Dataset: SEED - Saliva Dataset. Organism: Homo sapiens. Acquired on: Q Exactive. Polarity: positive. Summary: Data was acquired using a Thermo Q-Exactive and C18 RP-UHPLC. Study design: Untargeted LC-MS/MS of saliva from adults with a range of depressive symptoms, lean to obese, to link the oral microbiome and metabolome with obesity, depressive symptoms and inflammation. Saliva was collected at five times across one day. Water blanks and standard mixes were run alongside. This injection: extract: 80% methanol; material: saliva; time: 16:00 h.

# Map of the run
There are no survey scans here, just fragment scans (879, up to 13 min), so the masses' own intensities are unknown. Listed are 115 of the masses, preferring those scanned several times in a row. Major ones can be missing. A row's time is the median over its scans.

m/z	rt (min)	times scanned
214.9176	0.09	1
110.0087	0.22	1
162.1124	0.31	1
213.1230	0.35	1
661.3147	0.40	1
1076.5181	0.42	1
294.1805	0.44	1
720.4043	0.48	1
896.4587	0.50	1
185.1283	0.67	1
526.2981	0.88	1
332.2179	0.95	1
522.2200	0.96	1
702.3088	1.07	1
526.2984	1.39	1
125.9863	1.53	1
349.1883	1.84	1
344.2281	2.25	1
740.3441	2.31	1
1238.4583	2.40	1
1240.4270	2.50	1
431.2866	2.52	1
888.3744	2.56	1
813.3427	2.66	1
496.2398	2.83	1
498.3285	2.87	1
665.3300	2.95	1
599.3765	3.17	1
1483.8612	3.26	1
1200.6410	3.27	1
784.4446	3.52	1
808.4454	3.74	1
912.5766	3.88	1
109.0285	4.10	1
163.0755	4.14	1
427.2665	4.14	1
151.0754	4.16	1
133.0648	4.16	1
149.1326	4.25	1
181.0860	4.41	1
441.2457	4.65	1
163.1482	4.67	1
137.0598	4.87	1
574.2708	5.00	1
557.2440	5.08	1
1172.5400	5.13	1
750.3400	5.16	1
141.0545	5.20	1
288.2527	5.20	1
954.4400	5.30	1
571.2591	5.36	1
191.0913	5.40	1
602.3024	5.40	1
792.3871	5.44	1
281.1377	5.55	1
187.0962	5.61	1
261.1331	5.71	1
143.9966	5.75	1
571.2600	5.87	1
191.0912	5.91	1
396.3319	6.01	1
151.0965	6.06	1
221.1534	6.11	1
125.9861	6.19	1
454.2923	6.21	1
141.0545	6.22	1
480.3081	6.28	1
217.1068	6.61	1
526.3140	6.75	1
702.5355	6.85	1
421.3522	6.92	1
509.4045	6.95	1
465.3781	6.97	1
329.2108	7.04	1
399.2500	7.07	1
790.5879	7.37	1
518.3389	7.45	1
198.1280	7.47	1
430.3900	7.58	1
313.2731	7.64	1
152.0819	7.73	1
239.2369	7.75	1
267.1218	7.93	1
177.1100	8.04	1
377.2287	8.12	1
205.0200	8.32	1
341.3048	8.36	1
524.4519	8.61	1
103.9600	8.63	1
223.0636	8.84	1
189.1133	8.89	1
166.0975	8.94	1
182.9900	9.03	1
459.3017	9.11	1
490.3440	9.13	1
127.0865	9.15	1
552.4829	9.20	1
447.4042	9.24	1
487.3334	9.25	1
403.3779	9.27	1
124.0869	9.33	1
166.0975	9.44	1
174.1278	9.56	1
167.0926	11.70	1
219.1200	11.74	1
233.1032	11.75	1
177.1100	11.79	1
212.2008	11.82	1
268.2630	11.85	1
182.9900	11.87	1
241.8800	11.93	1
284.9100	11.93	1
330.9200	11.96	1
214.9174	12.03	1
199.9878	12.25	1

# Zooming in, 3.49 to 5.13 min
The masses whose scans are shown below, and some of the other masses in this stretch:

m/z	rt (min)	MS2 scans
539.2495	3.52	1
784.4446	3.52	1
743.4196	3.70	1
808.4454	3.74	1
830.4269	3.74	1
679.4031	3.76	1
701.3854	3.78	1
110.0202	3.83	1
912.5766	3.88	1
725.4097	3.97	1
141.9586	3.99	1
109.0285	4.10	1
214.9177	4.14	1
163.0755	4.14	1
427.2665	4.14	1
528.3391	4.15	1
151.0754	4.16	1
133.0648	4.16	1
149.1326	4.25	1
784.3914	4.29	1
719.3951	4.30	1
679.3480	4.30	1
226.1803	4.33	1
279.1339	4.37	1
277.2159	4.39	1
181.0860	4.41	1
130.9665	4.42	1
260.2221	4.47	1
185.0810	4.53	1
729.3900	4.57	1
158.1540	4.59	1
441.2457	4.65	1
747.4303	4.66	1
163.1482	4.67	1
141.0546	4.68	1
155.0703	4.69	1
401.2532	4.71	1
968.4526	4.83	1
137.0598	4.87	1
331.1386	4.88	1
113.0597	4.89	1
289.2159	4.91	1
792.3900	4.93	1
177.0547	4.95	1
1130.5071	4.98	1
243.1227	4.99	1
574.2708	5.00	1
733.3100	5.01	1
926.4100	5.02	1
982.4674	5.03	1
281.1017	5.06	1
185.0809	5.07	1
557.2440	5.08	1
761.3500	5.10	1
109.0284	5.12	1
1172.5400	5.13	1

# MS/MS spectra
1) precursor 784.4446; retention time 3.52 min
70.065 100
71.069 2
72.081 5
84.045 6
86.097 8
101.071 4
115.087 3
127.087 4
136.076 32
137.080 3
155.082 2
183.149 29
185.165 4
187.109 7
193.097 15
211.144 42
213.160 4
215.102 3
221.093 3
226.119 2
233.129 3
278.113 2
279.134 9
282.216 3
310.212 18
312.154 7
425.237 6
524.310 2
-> Likely formula C36H61N7O12 ([M+H]+, ion C36H62N7O12+).
Peaks:
- 70.065: C4H8N+
- 72.081: C4H10N+
- 84.045: C4H6NO+
- 86.097: C5H12N+
- 127.087: C6H11N2O+
- 136.076: C8H10NO+
- 183.149: C10H19N2O+
- 187.109: C8H15N2O3+
- 193.097: C10H13N2O2+
- 211.144: C11H19N2O2+
- 213.160: C11H21N2O2+
- 310.212: C16H28N3O3+

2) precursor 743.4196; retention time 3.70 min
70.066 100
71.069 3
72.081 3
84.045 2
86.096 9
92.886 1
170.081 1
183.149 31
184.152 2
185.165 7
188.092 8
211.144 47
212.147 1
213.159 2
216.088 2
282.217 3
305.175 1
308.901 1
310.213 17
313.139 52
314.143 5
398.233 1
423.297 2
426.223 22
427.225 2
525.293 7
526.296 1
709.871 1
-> Ion formula probably C34H59N6O12+.
Peaks:
- 70.066: C4H8N+
- 86.096: C5H12N+
- 183.149: C10H19N2O+
- 185.165: C10H21N2O+
- 188.092: C8H14NO4+
- 211.144: C11H19N2O2+
- 310.213: C16H28N3O3+
- 313.139: C14H21N2O6+
- 426.223: C20H32N3O7+

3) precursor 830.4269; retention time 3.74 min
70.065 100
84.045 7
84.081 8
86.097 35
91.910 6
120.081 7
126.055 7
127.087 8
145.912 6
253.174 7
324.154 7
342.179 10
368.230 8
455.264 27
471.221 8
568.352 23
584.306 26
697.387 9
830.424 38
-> Likely formula C38H61N7O12 ([M+Na]+, ion C38H61N7NaO12+). This ion alone may not settle the call.
Peaks:
- 70.065: C4H8N+
- 84.045: C4H6NO+
- 84.081: C5H10N+
- 86.097: C5H12N+
- 120.081: C8H10N+
- 126.055: C6H8NO2+
- 127.087: C6H11N2O+
- 253.174: C9H22N6NaO+
- 342.179: C17H25N3NaO3+
- 830.424: C38H61N7NaO12+ (precursor)

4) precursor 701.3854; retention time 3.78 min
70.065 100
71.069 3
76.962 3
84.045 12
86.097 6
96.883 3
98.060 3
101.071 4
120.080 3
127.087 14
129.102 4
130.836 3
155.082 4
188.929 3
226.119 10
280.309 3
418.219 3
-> Likely formula C33H54N6O9 ([M+Na]+, ion C33H54N6NaO9+). Likely class: Polypeptides. This ion alone may not settle the call.
Peaks:
- 70.065: C4H8N+
- 84.045: C4H6NO+
- 86.097: C5H12N+
- 101.071: C4H9N2O+
- 127.087: C6H11N2O+
- 155.082: C7H11N2O2+

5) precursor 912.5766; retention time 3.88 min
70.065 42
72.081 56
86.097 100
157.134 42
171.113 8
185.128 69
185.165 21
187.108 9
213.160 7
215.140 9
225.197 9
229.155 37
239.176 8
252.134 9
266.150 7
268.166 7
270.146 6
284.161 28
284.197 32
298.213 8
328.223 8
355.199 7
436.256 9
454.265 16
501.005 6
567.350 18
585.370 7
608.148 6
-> Small ions: 157.134 C8H17N2O+, 86.097 C5H12N+, 72.081 C4H10N+, 70.065 C4H8N+. No formula scored well. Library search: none.

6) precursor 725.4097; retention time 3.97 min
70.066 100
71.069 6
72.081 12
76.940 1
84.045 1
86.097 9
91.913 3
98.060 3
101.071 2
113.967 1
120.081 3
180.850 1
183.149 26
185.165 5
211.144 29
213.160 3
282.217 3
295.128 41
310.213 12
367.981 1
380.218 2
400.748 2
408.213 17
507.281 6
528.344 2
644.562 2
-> Small ions: 86.097 C5H12N+, 72.081 C4H10N+, 70.066 C4H8N+. No formula scored well. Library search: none.

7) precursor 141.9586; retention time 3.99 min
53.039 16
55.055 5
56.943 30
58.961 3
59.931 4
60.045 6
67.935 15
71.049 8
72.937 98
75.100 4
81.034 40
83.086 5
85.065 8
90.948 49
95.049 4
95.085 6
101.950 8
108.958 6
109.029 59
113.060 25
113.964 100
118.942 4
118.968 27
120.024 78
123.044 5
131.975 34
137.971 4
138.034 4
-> Likely inorganic or metal-containing ion.

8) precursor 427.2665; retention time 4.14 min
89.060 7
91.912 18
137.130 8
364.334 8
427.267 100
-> The ion is C21H40NaO7+. This ion alone may not settle the call.

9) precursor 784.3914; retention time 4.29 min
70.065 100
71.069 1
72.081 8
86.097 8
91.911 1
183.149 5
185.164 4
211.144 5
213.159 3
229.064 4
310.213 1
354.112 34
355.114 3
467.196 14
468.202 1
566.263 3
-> Small ions: 86.097 C5H12N+, 72.081 C4H10N+, 70.065 C4H8N+. No formula scored well. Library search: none.

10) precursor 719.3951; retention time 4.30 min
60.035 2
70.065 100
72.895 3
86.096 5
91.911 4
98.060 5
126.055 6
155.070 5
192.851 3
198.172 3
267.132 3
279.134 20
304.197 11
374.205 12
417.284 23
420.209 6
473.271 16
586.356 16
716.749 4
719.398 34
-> Small ions: 126.055 C6H8NO2+, 70.065 C4H8N+. No formula scored well. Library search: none.

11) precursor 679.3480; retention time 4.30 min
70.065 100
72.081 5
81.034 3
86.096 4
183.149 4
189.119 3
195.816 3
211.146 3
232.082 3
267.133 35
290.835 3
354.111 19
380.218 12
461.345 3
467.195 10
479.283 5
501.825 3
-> Small ions: 72.081 C4H10N+, 70.065 C4H8N+. No formula scored well. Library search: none.

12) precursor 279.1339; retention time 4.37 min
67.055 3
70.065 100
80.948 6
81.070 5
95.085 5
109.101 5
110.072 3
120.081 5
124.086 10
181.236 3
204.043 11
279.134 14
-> Tentatively prolyltyrosine, O=C(O)C(Cc1ccc(O)cc1)NC(=O)C1CCCN1 or a related isomer (C14H18N2O4, [M+H]+).
Peaks:
- 70.065: C4H8N+
- 81.070: C6H9+
- 95.085: C7H11+
- 109.101: C8H13+
- 120.081: C8H10N+
- 279.134: C14H19N2O4+ (precursor)

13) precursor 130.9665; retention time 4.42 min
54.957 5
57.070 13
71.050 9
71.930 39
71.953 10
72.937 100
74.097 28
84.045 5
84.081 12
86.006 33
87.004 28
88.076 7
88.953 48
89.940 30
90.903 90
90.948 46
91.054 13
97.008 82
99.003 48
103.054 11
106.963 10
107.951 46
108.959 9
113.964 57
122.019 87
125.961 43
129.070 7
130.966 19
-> Reads as iron adduct ion (FeC2H5NO2+).

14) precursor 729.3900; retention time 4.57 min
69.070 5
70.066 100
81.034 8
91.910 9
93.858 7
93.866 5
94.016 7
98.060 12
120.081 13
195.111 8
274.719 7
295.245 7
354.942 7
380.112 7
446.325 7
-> Small ions: 120.081 C8H10N+, 98.060 C5H8NO+, 81.034 C5H5O+, 70.066 C4H8N+, 69.070 C5H9+. No formula scored well. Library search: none.

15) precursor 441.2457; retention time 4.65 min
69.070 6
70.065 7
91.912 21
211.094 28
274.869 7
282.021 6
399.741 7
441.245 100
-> Small ions: 70.065 C4H8N+, 69.070 C5H9+. No formula scored well. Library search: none.

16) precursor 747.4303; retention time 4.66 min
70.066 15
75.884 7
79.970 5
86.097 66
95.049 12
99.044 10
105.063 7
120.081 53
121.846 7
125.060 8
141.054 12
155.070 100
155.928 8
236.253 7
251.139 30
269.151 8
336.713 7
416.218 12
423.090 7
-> Small ions: 155.070 C8H11O3+, 125.060 C7H9O2+, 120.081 C8H10N+, 95.049 C6H7O+, 86.097 C5H12N+, 70.066 C4H8N+. No formula scored well. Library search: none.

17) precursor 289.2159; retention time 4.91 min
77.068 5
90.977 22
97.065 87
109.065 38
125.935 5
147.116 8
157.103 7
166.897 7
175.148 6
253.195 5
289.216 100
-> Likely Testosterone, CC12CCC(=O)C=C1CCC1C2CCC2(C)C(O)CCC12 (C19H28O2, [M+H]+). Likely class: Steroids and steroid derivatives.
Structure candidates for C19H28O2 [M+H]+, most likely first:
- 0.72 Testosterone, CC12CCC(=O)C=C1CCC1C2CCC2(C)C(O)CCC12
- 0.04 CC12CCC(=O)C=C1CCC1C3CCCC3(CO)CCC12
- 0.03 Benorterone, CC12CCC(=O)C=C1CC1C2CCC2(C)C1CCC2(C)O
- 0.21 something else
Peaks:
- 97.065: C6H9O+
- 109.065: C7H9O+
- 147.116: C11H15+
- 175.148: C13H19+
- 253.195: C19H25+ loss of 2 H2O
- 289.216: C19H29O2+ (precursor)

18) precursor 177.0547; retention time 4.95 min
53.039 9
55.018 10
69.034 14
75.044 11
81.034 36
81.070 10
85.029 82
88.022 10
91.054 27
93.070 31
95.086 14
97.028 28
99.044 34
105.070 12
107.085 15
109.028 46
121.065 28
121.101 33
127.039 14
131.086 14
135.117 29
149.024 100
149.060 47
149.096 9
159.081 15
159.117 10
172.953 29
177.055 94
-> The ion is C10H9O3+.
Peaks:
- 53.039: C4H5+
- 55.018: C3H3O+
- 69.034: C4H5O+
- 81.034: C5H5O+ loss of C5H4O2
- 85.029: C4H5O2+ loss of C6H4O
- 91.054: C7H7+ loss of C3H2O3
- 93.070: C7H9+ loss of C3O3
- 97.028: C5H5O2+ loss of C5H4O
- 105.070: C8H9+ loss of C2O3
- 109.028: C6H5O2+ loss of C4H4O
- 121.065: C8H9O+ loss of C2O2
- 127.039: C6H7O3+ loss of C4H2
- 149.024: C8H5O3+ loss of C2H4
- 149.060: C9H9O2+ loss of CO
- 177.055: C10H9O3+ (precursor)

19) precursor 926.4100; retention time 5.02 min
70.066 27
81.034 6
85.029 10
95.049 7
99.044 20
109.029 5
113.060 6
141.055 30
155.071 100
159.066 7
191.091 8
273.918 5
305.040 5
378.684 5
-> Small ions: 155.071 C8H11O3+, 141.055 C7H9O3+, 113.060 C6H9O2+, 109.029 C6H5O2+, 99.044 C5H7O2+, 95.049 C6H7O+, 85.029 C4H5O2+, 81.034 C5H5O+, 70.066 C4H8N+. No formula scored well. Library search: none.

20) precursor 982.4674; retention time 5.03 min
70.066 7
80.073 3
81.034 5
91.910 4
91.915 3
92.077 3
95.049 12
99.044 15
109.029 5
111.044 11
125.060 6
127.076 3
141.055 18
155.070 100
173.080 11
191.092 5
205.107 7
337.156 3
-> Small ions: 155.070 C8H11O3+, 141.055 C7H9O3+, 125.060 C7H9O2+, 111.044 C6H7O2+, 99.044 C5H7O2+, 95.049 C6H7O+, 70.066 C4H8N+. No formula scored well. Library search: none.

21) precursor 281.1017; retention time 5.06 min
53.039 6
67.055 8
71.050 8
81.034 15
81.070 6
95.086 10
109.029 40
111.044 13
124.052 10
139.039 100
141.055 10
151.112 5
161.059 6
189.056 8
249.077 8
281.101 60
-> C14H17O6+ fits the precursor's mass; [M+H]+ of C14H16O6. Structure not assigned.
Peaks:
- 53.039: C4H5+
- 67.055: C5H7+
- 71.050: C4H7O+
- 81.034: C5H5O+
- 81.070: C6H9+
- 95.086: C7H11+
- 109.029: C6H5O2+
- 111.044: C6H7O2+
- 139.039: C7H7O3+
- 141.055: C7H9O3+
- 151.112: C10H15O+
- 161.059: C10H9O2+
- 189.056: C11H9O3+ loss of C3H8O3
- 281.101: C14H17O6+ (precursor)

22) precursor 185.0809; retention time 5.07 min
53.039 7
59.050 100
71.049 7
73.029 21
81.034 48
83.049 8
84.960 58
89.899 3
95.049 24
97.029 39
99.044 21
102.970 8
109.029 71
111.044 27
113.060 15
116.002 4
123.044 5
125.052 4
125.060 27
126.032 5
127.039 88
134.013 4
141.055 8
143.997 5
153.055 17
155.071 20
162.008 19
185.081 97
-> The ion is C9H13O4+.
Peaks:
- 53.039: C4H5+
- 59.050: C3H7O+
- 71.049: C4H7O+
- 73.029: C3H5O2+
- 81.034: C5H5O+
- 83.049: C5H7O+
- 95.049: C6H7O+ loss of C3H6O3
- 97.029: C5H5O2+ loss of C4H8O2
- 99.044: C5H7O2+ loss of C4H6O2
- 109.029: C6H5O2+ loss of C3H8O2
- 111.044: C6H7O2+ loss of C3H6O2
- 113.060: C6H9O2+ loss of C3H4O2
- 123.044: C7H7O2+ loss of C2H6O2
- 125.060: C7H9O2+ loss of C2H4O2
- 127.039: C6H7O3+ loss of C3H6O
- 141.055: C7H9O3+ loss of C2H4O
- 153.055: C8H9O3+ loss of CH4O
- 155.071: C8H11O3+ loss of CH2O
- 185.081: C9H13O4+ (precursor)

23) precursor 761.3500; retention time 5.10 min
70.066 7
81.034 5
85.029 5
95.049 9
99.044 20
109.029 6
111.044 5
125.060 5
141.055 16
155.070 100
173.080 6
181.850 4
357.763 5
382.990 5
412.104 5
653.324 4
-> Small ions: 141.055 C7H9O3+, 125.060 C7H9O2+, 109.029 C6H5O2+, 99.044 C5H7O2+, 95.049 C6H7O+, 85.029 C4H5O2+, 81.034 C5H5O+, 70.066 C4H8N+. No formula scored well. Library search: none.

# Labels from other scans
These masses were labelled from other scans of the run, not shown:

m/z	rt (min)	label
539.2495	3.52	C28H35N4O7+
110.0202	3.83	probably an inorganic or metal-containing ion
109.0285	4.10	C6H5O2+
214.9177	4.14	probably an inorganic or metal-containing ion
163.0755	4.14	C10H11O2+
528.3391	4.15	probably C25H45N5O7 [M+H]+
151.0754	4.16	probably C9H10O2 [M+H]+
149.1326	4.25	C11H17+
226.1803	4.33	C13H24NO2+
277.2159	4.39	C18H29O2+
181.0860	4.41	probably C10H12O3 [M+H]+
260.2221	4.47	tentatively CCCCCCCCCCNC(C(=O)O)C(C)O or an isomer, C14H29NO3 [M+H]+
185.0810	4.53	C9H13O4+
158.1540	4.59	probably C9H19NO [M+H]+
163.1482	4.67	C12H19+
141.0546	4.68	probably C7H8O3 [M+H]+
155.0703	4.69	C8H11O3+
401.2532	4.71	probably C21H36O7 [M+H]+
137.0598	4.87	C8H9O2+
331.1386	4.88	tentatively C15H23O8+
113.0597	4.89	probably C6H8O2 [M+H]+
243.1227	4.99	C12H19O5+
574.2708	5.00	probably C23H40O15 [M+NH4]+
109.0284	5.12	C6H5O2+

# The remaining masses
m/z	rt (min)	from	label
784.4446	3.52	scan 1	probably C36H61N7O12 [M+H]+
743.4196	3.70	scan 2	tentatively C34H59N6O12+
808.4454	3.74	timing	probably [M+H]+ of the molecule that gives 830.4269 (C38H61N7O12)
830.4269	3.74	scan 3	probably C38H61N7O12 [M+Na]+
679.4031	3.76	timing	probably [M+H]+ of the molecule that gives 701.3854 (C33H54N6O9)
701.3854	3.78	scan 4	probably C33H54N6O9 [M+Na]+
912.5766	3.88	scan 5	unknown
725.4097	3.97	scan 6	unknown
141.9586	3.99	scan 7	probably an inorganic or metal-containing ion
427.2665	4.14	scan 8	probably C21H40NaO7+
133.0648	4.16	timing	probably [M+H-H2O]+ of the molecule that gives 151.0754 (C9H10O2)
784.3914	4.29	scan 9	unknown
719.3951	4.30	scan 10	unknown
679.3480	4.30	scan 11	unknown
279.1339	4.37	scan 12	tentatively prolyltyrosine or an isomer, C14H18N2O4 [M+H]+
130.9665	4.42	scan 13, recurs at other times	probably an iron adduct ion (perhaps background, or a peak's tail)
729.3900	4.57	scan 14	unknown
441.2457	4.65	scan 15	unknown
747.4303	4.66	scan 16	unknown
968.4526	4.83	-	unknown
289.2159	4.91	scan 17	likely Testosterone, C19H28O2 [M+H]+
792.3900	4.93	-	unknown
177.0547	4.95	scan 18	C10H9O3+
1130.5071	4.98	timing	probably [2M+NH4]+ of the molecule that gives 574.2708 (C23H40O15)
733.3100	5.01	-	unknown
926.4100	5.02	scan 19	unknown
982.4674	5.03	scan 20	unknown
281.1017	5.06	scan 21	probably C14H16O6 [M+H]+
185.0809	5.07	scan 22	C9H13O4+
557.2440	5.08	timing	probably [M+H]+ of the molecule that gives 574.2708 (C23H40O15)
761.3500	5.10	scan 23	unknown
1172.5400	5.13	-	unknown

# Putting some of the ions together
- At 3.74 min, 2 masses probably come from one molecule, C38H61N7O12: 830.4269 [M+Na]+ and 808.4454 [M+H]+.
- At 3.78 min, 2 masses probably come from one molecule, C33H54N6O9: 701.3854 [M+Na]+ and 679.4031 [M+H]+.
- At 4.16 min, 2 masses probably come from one molecule, C9H10O2: 151.0754 [M+H]+ and 133.0648 [M+H-H2O]+.
- At 5.00 min, 3 masses probably come from one molecule, C23H40O15: 574.2708 [M+NH4]+, 557.2440 [M+H]+ and 1130.5071 [2M+NH4]+.